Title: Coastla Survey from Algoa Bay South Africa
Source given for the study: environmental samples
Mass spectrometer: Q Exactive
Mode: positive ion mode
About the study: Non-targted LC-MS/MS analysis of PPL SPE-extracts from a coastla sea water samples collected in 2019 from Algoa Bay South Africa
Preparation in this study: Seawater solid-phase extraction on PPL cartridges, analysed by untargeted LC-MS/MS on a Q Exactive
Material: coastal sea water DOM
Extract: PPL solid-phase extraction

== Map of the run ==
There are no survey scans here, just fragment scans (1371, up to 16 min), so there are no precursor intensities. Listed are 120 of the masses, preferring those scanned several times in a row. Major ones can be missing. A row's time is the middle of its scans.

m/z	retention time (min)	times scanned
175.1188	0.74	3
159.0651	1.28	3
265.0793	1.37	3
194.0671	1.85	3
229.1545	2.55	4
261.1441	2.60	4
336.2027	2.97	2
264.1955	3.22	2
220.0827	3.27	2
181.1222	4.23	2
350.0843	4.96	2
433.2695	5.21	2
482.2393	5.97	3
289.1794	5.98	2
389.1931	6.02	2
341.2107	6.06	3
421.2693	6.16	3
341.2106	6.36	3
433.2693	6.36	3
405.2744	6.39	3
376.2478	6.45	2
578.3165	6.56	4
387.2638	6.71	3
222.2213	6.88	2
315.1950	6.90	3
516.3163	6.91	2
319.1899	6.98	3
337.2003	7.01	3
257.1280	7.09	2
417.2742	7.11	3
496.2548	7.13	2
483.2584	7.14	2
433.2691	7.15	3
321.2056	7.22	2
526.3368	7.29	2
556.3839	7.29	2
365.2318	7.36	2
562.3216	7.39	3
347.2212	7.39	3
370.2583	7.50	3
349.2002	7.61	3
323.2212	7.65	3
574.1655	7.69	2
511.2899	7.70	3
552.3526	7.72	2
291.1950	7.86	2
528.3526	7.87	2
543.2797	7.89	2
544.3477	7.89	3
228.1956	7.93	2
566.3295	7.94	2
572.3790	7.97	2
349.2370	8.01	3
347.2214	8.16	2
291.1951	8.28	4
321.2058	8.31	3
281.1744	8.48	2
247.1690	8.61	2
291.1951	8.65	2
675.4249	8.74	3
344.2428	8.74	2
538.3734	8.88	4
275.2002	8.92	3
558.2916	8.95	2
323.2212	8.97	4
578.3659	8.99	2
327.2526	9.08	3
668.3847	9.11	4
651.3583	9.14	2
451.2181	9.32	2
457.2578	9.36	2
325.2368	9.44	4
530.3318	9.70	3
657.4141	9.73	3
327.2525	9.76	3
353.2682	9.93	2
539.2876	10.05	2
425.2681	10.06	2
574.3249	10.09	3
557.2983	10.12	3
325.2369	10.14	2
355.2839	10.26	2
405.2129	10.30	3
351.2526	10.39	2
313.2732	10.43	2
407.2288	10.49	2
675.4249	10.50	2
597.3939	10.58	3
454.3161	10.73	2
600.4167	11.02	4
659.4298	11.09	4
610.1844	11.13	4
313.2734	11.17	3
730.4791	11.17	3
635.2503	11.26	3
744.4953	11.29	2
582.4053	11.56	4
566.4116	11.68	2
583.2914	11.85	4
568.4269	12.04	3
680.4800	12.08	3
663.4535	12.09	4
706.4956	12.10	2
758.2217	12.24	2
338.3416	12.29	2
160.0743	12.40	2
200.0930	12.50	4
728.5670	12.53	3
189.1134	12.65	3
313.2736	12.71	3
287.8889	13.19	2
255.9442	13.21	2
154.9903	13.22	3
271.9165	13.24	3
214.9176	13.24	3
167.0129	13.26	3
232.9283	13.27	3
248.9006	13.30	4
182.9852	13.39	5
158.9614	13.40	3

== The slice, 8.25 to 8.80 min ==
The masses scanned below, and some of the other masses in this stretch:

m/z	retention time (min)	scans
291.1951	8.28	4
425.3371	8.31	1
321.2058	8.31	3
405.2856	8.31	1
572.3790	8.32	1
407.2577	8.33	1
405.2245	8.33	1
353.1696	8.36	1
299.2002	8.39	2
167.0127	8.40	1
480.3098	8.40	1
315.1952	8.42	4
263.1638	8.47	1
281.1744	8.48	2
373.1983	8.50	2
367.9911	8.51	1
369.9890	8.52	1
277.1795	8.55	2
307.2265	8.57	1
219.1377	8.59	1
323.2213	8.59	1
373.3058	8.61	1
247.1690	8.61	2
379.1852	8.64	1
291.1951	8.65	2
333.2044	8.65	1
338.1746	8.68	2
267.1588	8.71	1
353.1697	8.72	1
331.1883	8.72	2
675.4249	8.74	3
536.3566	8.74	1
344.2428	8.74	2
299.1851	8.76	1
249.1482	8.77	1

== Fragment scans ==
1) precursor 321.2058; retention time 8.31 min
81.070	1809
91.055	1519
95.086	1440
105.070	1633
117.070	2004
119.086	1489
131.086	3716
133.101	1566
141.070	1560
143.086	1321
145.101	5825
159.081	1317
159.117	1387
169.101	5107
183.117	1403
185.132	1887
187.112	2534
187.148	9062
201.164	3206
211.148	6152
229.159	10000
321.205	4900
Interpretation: Likely formula C19H28O4 ([M+H]+, ion C19H29O4+).
Peak formulas, by exact mass:
321.205 = C19H29O4+ precursor
229.159 = C16H21O+
211.148 = C16H19+
201.164 = C15H21+
187.148 = C14H19+
187.112 = C13H15O+
185.132 = C14H17+
169.101 = C13H13+
159.117 = C12H15+
159.081 = C11H11O+
145.101 = C11H13+
143.086 = C11H11+
141.070 = C11H9+
131.086 = C10H11+
119.086 = C9H11+
117.070 = C9H9+
105.070 = C8H9+
95.086 = C7H11+
91.055 = C7H7+
81.070 = C6H9+

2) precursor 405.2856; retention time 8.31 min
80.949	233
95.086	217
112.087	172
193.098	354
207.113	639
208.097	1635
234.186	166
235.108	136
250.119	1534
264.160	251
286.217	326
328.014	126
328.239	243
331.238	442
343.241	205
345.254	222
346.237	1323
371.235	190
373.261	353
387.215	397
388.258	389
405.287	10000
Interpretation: Likely formula C22H36N4O3 ([M+H]+, ion C22H37N4O3+).
Peak formulas, by exact mass:
405.287 = C22H37N4O3+ precursor
373.261 = C21H33N4O2+
346.237 = C21H32NO3+
345.254 = C21H33N2O2+
331.238 = C20H31N2O2+
328.239 = C20H30N3O+
286.217 = C19H28NO+
264.160 = C15H22NO3+
250.119 = C12H16N3O3+
235.108 = C12H15N2O3+
234.186 = C15H24NO+
208.097 = C11H14NO3+
207.113 = C11H15N2O2+
193.098 = C10H13N2O2+
112.087 = C5H10N3+
95.086 = C7H11+
Ranked candidates for C22H33N3O3 [M+NH4]+:
CC(=O)OC1CCC2(C)C(=CCC3C2CCC2(C)C(=NNC(N)=O)CCC32)C1, p=14%
something else, p=86%

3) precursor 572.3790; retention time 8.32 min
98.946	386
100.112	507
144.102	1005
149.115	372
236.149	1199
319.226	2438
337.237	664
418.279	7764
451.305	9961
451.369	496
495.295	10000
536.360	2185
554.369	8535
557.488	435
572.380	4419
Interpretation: Formula C30H53NO9 ([M+H]+), rings plus double bonds: 5. No structure assigned.
Peak formulas, by exact mass:
572.380 = C30H54NO9+ precursor
554.369 = C30H52NO8+
536.360 = C30H50NO7+
495.295 = C27H43O8+
451.305 = C26H43O6+
418.279 = C21H40NO7+
236.149 = C10H22NO5+
144.102 = C7H14NO2+
100.112 = C6H14N+

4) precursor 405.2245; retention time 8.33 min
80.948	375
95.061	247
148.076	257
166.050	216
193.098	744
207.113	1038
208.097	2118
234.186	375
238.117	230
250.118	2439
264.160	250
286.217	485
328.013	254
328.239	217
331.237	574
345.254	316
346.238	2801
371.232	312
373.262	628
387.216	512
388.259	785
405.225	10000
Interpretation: Losses from the precursor: H2O to 387.216. Low-mass fragments fit 166.050 C8H8NO3+, 95.061 C5H7N2+. No confident formula. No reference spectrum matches.

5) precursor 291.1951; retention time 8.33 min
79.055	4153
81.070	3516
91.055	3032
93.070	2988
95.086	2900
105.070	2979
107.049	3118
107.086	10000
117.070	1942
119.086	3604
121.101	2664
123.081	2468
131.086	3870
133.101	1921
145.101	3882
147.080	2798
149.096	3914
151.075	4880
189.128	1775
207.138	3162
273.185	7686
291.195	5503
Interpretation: Level 3: related to the [M+H-H2O]+ ion of FA 18:4+1O, CCC=CCC1C(=O)C=CC1CCCCCCCC(=O)O, with +O (+15.9949 Da). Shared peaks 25, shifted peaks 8. Ion formula C18H27O3+. The link is tentative.
Peak formulas, by exact mass:
291.195 = C18H27O3+ precursor
273.185 = C18H25O2+
207.138 = C13H19O2+
189.128 = C13H17O+
151.075 = C9H11O2+
149.096 = C10H13O+
147.080 = C10H11O+
145.101 = C11H13+
131.086 = C10H11+
123.081 = C8H11O+
119.086 = C9H11+
117.070 = C9H9+
107.086 = C8H11+
107.049 = C7H7O+
105.070 = C8H9+
95.086 = C7H11+
93.070 = C7H9+
91.055 = C7H7+
81.070 = C6H9+
79.055 = C6H7+

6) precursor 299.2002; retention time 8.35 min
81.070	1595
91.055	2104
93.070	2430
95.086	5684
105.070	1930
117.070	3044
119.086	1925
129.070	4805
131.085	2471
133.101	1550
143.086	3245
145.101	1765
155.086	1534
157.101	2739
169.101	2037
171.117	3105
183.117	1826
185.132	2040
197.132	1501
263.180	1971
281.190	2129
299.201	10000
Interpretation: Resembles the [M+H-H2O]+ spectrum of FA 20:5;O (m/z 301.2162); the precursor differs by -H2. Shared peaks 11, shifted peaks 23. That gives C20H27O2+. Treat the relationship as a lead only.
Peak formulas, by exact mass:
299.201 = C20H27O2+ precursor
281.190 = C20H25O+
263.180 = C20H23+
197.132 = C15H17+
185.132 = C14H17+
183.117 = C14H15+
171.117 = C13H15+
169.101 = C13H13+
157.101 = C12H13+
155.086 = C12H11+
145.101 = C11H13+
143.086 = C11H11+
131.085 = C10H11+
129.070 = C10H9+
119.086 = C9H11+
117.070 = C9H9+
105.070 = C8H9+
95.086 = C7H11+
93.070 = C7H9+
91.055 = C7H7+
81.070 = C6H9+

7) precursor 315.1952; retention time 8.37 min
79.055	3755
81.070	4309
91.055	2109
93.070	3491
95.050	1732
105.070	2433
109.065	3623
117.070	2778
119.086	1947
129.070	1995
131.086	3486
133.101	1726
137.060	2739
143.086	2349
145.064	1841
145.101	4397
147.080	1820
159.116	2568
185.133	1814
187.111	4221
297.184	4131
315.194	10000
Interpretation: Ion formula C20H27O3+; adduct and structure open.
Peak formulas, by exact mass:
315.194 = C20H27O3+ precursor
187.111 = C13H15O+
185.133 = C14H17+
159.116 = C12H15+
147.080 = C10H11O+
145.101 = C11H13+
145.064 = C10H9O+
143.086 = C11H11+
137.060 = C8H9O2+
131.086 = C10H11+
129.070 = C10H9+
119.086 = C9H11+
117.070 = C9H9+
109.065 = C7H9O+
105.070 = C8H9+
95.050 = C6H7O+
93.070 = C7H9+
91.055 = C7H7+
81.070 = C6H9+
79.055 = C6H7+

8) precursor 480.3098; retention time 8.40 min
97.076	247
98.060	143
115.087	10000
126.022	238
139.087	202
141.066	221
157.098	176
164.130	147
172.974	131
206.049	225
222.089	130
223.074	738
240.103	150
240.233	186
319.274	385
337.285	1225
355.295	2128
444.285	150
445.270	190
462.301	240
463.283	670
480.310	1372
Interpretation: Likely formula C22H45N3O6S ([M+H]+, ion C22H46N3O6S+).
Peak formulas, by exact mass:
480.310 = C22H46N3O6S+ precursor
463.283 = C22H43N2O6S+
355.295 = C20H39N2O3+
337.285 = C20H37N2O2+
115.087 = C5H11N2O+
Ranked candidates for C22H45N3O6S [M+H]+:
CCCCCCCCCCCCC(O)CC(=O)NC(CCCN)C(=O)NCCS(=O)(=O)O (in silico), p=13%
something else, p=87%

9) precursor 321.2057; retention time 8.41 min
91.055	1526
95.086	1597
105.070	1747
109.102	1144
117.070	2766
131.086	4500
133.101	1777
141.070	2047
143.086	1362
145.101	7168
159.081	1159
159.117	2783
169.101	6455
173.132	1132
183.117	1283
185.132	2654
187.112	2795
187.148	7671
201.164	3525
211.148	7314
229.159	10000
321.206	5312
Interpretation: Likely formula C19H28O4 ([M+H]+, ion C19H29O4+).
Peak formulas, by exact mass:
321.206 = C19H29O4+ precursor
229.159 = C16H21O+
211.148 = C16H19+
201.164 = C15H21+
187.148 = C14H19+
187.112 = C13H15O+
185.132 = C14H17+
173.132 = C13H17+
169.101 = C13H13+
159.117 = C12H15+
159.081 = C11H11O+
145.101 = C11H13+
143.086 = C11H11+
141.070 = C11H9+
131.086 = C10H11+
117.070 = C9H9+
109.102 = C8H13+
105.070 = C8H9+
95.086 = C7H11+
91.055 = C7H7+

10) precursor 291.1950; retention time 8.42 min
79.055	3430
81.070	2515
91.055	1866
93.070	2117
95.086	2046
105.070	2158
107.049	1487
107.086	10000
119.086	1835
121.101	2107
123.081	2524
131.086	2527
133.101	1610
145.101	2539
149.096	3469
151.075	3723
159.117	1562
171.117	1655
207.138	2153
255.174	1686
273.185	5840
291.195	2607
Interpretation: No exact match. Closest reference: FA 18:4+1O, CCC=CCC1C(=O)C=CC1CCCCCCCC(=O)O ([M+H-H2O]+ 275.2006), shifted by +15.9949 (+O). (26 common, 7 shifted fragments) Ion formula C18H27O3+. The link is tentative.
Peak formulas, by exact mass:
291.195 = C18H27O3+ precursor
273.185 = C18H25O2+
255.174 = C18H23O+
207.138 = C13H19O2+
171.117 = C13H15+
159.117 = C12H15+
151.075 = C9H11O2+
149.096 = C10H13O+
145.101 = C11H13+
131.086 = C10H11+
123.081 = C8H11O+
119.086 = C9H11+
107.086 = C8H11+
107.049 = C7H7O+
105.070 = C8H9+
95.086 = C7H11+
93.070 = C7H9+
91.055 = C7H7+
81.070 = C6H9+
79.055 = C6H7+

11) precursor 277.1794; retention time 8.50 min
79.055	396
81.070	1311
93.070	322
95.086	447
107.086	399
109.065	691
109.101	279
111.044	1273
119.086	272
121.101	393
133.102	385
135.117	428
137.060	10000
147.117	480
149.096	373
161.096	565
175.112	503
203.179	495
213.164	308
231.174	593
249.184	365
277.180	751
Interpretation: Ion formula C17H25O3+; adduct and structure open.
Peak formulas, by exact mass:
277.180 = C17H25O3+ precursor
231.174 = C16H23O+
203.179 = C15H23+
175.112 = C12H15O+
161.096 = C11H13O+
147.117 = C11H15+
137.060 = C8H9O2+
135.117 = C10H15+
111.044 = C6H7O2+
109.065 = C7H9O+
95.086 = C7H11+
81.070 = C6H9+

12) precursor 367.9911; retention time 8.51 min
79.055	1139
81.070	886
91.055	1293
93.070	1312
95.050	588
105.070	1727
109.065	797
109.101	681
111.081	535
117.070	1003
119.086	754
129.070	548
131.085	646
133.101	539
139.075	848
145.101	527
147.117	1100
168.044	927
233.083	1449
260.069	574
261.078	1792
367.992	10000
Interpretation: [M+H]+ of C18H10BrNO3; best candidate, uncertain: C.I. Disperse Yellow 64, O=C1c2ccccc2C(=O)C1c1nc2ccccc2c(Br)c1O.

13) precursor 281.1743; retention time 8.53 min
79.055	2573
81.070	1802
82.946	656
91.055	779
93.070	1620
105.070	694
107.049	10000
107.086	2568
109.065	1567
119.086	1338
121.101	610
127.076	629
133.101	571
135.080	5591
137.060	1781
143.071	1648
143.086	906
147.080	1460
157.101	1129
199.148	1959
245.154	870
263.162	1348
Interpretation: Likely formula C16H24O4 ([M+H]+, ion C16H25O4+).
Peak formulas, by exact mass:
245.154 = C16H21O2+
199.148 = C15H19+
147.080 = C10H11O+
143.086 = C11H11+
143.071 = C7H11O3+
137.060 = C8H9O2+
135.080 = C9H11O+
127.076 = C7H11O2+
119.086 = C9H11+
109.065 = C7H9O+
107.086 = C8H11+
107.049 = C7H7O+
105.070 = C8H9+
93.070 = C7H9+
91.055 = C7H7+
81.070 = C6H9+
79.055 = C6H7+
Ranked candidates for C16H24O4 [M+H]+:
CC1CCCC=CC2CC(O)CC2C(O)C=CC(=O)O1, p=28%
something else, p=72%

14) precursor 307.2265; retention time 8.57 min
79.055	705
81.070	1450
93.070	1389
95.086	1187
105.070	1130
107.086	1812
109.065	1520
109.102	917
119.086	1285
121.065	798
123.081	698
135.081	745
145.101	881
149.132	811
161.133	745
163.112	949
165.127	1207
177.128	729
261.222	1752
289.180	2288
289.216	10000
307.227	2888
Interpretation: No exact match. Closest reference: 8-[3-oxo-2-[(E)-pent-2-enyl]cyclopenten-1-yl]octanoic acid, CCC=CCC1=C(CCCCCCCC(=O)O)CCC1=O ([M+H]+ 293.2111), shifted by +14.0157 (+CH2). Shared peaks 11, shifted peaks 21. Likely C19H30O3, observed as [M+H]+. The formula is firmer than the structure.
Peak formulas, by exact mass:
307.227 = C19H31O3+ precursor
289.216 = C19H29O2+
261.222 = C18H29O+
177.128 = C12H17O+
163.112 = C11H15O+
161.133 = C12H17+
149.132 = C11H17+
145.101 = C11H13+
135.081 = C9H11O+
123.081 = C8H11O+
121.065 = C8H9O+
119.086 = C9H11+
109.102 = C8H13+
109.065 = C7H9O+
107.086 = C8H11+
105.070 = C8H9+
95.086 = C7H11+
93.070 = C7H9+
81.070 = C6H9+
79.055 = C6H7+

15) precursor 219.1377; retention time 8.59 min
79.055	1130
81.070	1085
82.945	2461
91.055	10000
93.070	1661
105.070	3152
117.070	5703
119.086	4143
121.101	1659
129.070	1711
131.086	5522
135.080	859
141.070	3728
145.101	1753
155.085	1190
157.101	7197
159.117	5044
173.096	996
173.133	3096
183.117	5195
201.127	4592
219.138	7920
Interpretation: Ion formula C14H19O2+; adduct and structure open.
Peak formulas, by exact mass:
219.138 = C14H19O2+ precursor
201.127 = C14H17O+
183.117 = C14H15+
173.133 = C13H17+
173.096 = C12H13O+
159.117 = C12H15+
157.101 = C12H13+
155.085 = C12H11+
145.101 = C11H13+
141.070 = C11H9+
135.080 = C9H11O+
131.086 = C10H11+
129.070 = C10H9+
119.086 = C9H11+
117.070 = C9H9+
105.070 = C8H9+
93.070 = C7H9+
91.055 = C7H7+
81.070 = C6H9+
79.055 = C6H7+

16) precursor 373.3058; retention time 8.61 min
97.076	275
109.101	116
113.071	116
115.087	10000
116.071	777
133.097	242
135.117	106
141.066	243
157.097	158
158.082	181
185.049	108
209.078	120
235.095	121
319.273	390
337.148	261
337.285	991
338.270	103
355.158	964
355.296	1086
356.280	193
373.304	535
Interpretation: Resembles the [M+H]+ spectrum of (3-hydroxypentadecanoyl)lysine (CCCCCCCCCCCCC(O)CC(=O)NC(CCCCN)C(=O)O, m/z 387.3217); the precursor differs by -CH2. 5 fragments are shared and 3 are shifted. So [M+H]+ of C20H40N2O4. The formula is firmer than the structure.
Peak formulas, by exact mass:
373.304 = C20H41N2O4+ precursor
355.296 = C20H39N2O3+
337.285 = C20H37N2O2+
157.097 = C7H13N2O2+
141.066 = C6H9N2O2+
116.071 = C5H10NO2+
115.087 = C5H11N2O+

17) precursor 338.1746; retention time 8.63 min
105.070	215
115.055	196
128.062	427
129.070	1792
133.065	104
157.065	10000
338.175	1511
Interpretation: Ion formula C21H24NO3+; adduct and structure open.
Peak formulas, by exact mass:
338.175 = C21H24NO3+ precursor
157.065 = C11H9O+
129.070 = C10H9+

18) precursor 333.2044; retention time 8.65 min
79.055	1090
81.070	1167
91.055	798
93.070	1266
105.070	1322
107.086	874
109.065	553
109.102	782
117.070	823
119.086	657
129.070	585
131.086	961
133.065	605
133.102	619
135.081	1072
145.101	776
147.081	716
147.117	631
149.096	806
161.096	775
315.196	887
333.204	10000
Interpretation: Level 3: C20H28O4 | [M+H]+ | 5-[2-(furan-3-yl)ethyl]-8a-(hydroxymethyl)-5,6-dimethyl-3,4,4a,6,7,8-hexahydronaphthalene-1-carboxylic acid or isomer | CC1CCC2(CO)C(C(=O)O)=CCCC2C1(C)CCc1ccoc1 The isomer 5-[2-(furan-3-yl)ethyl]-8-hydroxy-5,6,8a-trimethyl-3,4,4a,6,7,8-hexahydronaphthalene-1-carboxylic acid (CC1CC(O)C2(C)C(C(=O)O)=CCCC2C1(C)CCc1ccoc1) fits about as well.
Peak formulas, by exact mass:
333.204 = C20H29O4+ precursor
315.196 = C20H27O3+
161.096 = C11H13O+
149.096 = C10H13O+
147.117 = C11H15+
147.081 = C10H11O+
145.101 = C11H13+
135.081 = C9H11O+
133.065 = C9H9O+
131.086 = C10H11+
129.070 = C10H9+
119.086 = C9H11+
117.070 = C9H9+
109.102 = C8H13+
107.086 = C8H11+
105.070 = C8H9+
93.070 = C7H9+
91.055 = C7H7+
81.070 = C6H9+
79.055 = C6H7+

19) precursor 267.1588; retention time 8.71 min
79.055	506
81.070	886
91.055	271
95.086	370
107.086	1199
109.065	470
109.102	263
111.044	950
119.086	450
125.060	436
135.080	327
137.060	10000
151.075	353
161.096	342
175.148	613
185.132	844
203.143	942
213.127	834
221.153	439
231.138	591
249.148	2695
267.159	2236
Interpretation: Ion formula C15H23O4+; adduct and structure open.
Peak formulas, by exact mass:
267.159 = C15H23O4+ precursor
249.148 = C15H21O3+
231.138 = C15H19O2+
221.153 = C14H21O2+
213.127 = C15H17O+
203.143 = C14H19O+
185.132 = C14H17+
175.148 = C13H19+
137.060 = C8H9O2+
125.060 = C7H9O2+
119.086 = C9H11+
111.044 = C6H7O2+
109.065 = C7H9O+
107.086 = C8H11+
81.070 = C6H9+
79.055 = C6H7+

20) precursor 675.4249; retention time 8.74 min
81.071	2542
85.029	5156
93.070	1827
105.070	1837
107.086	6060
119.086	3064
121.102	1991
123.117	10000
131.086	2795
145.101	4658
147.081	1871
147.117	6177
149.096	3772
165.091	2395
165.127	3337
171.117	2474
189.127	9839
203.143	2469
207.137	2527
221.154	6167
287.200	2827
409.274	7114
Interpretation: Ranked ion formulas (unconfirmed): C42H59O7+, score 0.71. The first would be C42H58O7 as [M+H]+. If C42H59O7+: assigned ions: 409.274 C27H37O3+, 287.200 C19H27O2+, 221.154 C14H21O2+, 203.143 C14H19O+, 189.127 C13H17O+, 171.117 C13H15+, 165.127 C11H17O+, 165.091 C10H13O2+, 149.096 C10H13O+, 147.117 C11H15+, 147.081 C10H11O+, 145.101 C11H13+, 131.086 C10H11+, 123.117 C9H15+, 119.086 C9H11+, 107.086 C8H11+, 105.070 C8H9+, 93.070 C7H9+, 85.029 C4H5O2+, 81.071 C6H9+. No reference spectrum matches.

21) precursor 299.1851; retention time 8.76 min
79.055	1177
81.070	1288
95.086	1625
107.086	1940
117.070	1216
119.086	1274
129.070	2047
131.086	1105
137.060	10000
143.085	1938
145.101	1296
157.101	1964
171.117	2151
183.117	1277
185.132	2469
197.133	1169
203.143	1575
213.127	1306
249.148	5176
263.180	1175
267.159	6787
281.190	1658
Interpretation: Likely formula C16H26O5 ([M+H]+, ion C16H27O5+).
Peak formulas, by exact mass:
267.159 = C15H23O4+
249.148 = C15H21O3+
213.127 = C15H17O+
203.143 = C14H19O+
197.133 = C15H17+
185.132 = C14H17+
183.117 = C14H15+
171.117 = C13H15+
157.101 = C12H13+
145.101 = C11H13+
143.085 = C11H11+
137.060 = C8H9O2+
131.086 = C10H11+
129.070 = C10H9+
119.086 = C9H11+
117.070 = C9H9+
107.086 = C8H11+
95.086 = C7H11+
81.070 = C6H9+
79.055 = C6H7+
Ranked candidates for C16H26O5 [M+H]+:
9-(2-methoxy-3,4-dimethyl-5-oxofuran-2-yl)nonanoic acid, COC1(CCCCCCCCC(=O)O)OC(=O)C(C)=C1C (in silico), p=13%
something else, p=87%

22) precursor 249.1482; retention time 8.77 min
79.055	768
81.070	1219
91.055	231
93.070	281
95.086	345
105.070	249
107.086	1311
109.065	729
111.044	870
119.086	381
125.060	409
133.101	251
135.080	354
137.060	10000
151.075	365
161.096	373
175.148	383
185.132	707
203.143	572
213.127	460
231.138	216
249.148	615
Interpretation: Ion formula C15H21O3+; adduct and structure open.
Peak formulas, by exact mass:
249.148 = C15H21O3+ precursor
213.127 = C15H17O+
203.143 = C14H19O+
185.132 = C14H17+
137.060 = C8H9O2+
125.060 = C7H9O2+
111.044 = C6H7O2+
109.065 = C7H9O+
107.086 = C8H11+
81.070 = C6H9+
79.055 = C6H7+

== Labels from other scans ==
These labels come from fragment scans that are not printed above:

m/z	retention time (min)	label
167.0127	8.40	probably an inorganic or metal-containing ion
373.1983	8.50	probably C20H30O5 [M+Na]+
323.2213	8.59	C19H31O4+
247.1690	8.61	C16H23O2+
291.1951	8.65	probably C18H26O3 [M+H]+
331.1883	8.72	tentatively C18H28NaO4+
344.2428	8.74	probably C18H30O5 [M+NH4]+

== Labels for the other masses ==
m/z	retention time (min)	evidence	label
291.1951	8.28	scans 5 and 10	C18H27O3+
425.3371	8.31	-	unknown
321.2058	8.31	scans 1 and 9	probably C19H28O4 [M+H]+
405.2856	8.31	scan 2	probably C22H36N4O3 [M+H]+
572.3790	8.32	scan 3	probably C30H53NO9 [M+H]+
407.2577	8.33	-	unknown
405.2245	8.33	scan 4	unknown
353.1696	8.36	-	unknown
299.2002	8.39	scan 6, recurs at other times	C20H27O2+ (perhaps background, or a peak's tail)
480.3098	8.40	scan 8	probably C22H45N3O6S [M+H]+
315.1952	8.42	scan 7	C20H27O3+
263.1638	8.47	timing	probably [M+H-H2O]+ of the molecule that gives 281.1744 (C16H24O4)
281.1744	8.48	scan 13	probably C16H24O4 [M+H]+
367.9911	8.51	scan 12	tentatively C.I. Disperse Yellow 64, C18H10BrNO3 [M+H]+
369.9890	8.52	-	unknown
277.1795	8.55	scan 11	C17H25O3+
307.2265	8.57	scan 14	probably C19H30O3 [M+H]+
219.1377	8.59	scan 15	C14H19O2+
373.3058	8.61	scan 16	probably C20H40N2O4 [M+H]+
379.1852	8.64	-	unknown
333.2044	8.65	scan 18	tentatively 5-[2-(furan-3-yl)ethyl]-8a-(hydroxymethyl)-5,6-dimethyl-3,4,4a,6,7,8-hexahydronaphthalene-1-carboxylic acid or an isomer, C20H28O4 [M+H]+
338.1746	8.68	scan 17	C21H24NO3+
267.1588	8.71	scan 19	C15H23O4+
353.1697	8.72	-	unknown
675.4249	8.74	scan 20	unknown
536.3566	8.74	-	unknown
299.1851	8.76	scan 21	probably C16H26O5 [M+H]+
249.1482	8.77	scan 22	C15H21O3+

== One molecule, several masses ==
- At 8.48 min, 2 masses probably come from one molecule, C16H24O4: 281.1744 [M+H]+ and 263.1638 [M+H-H2O]+.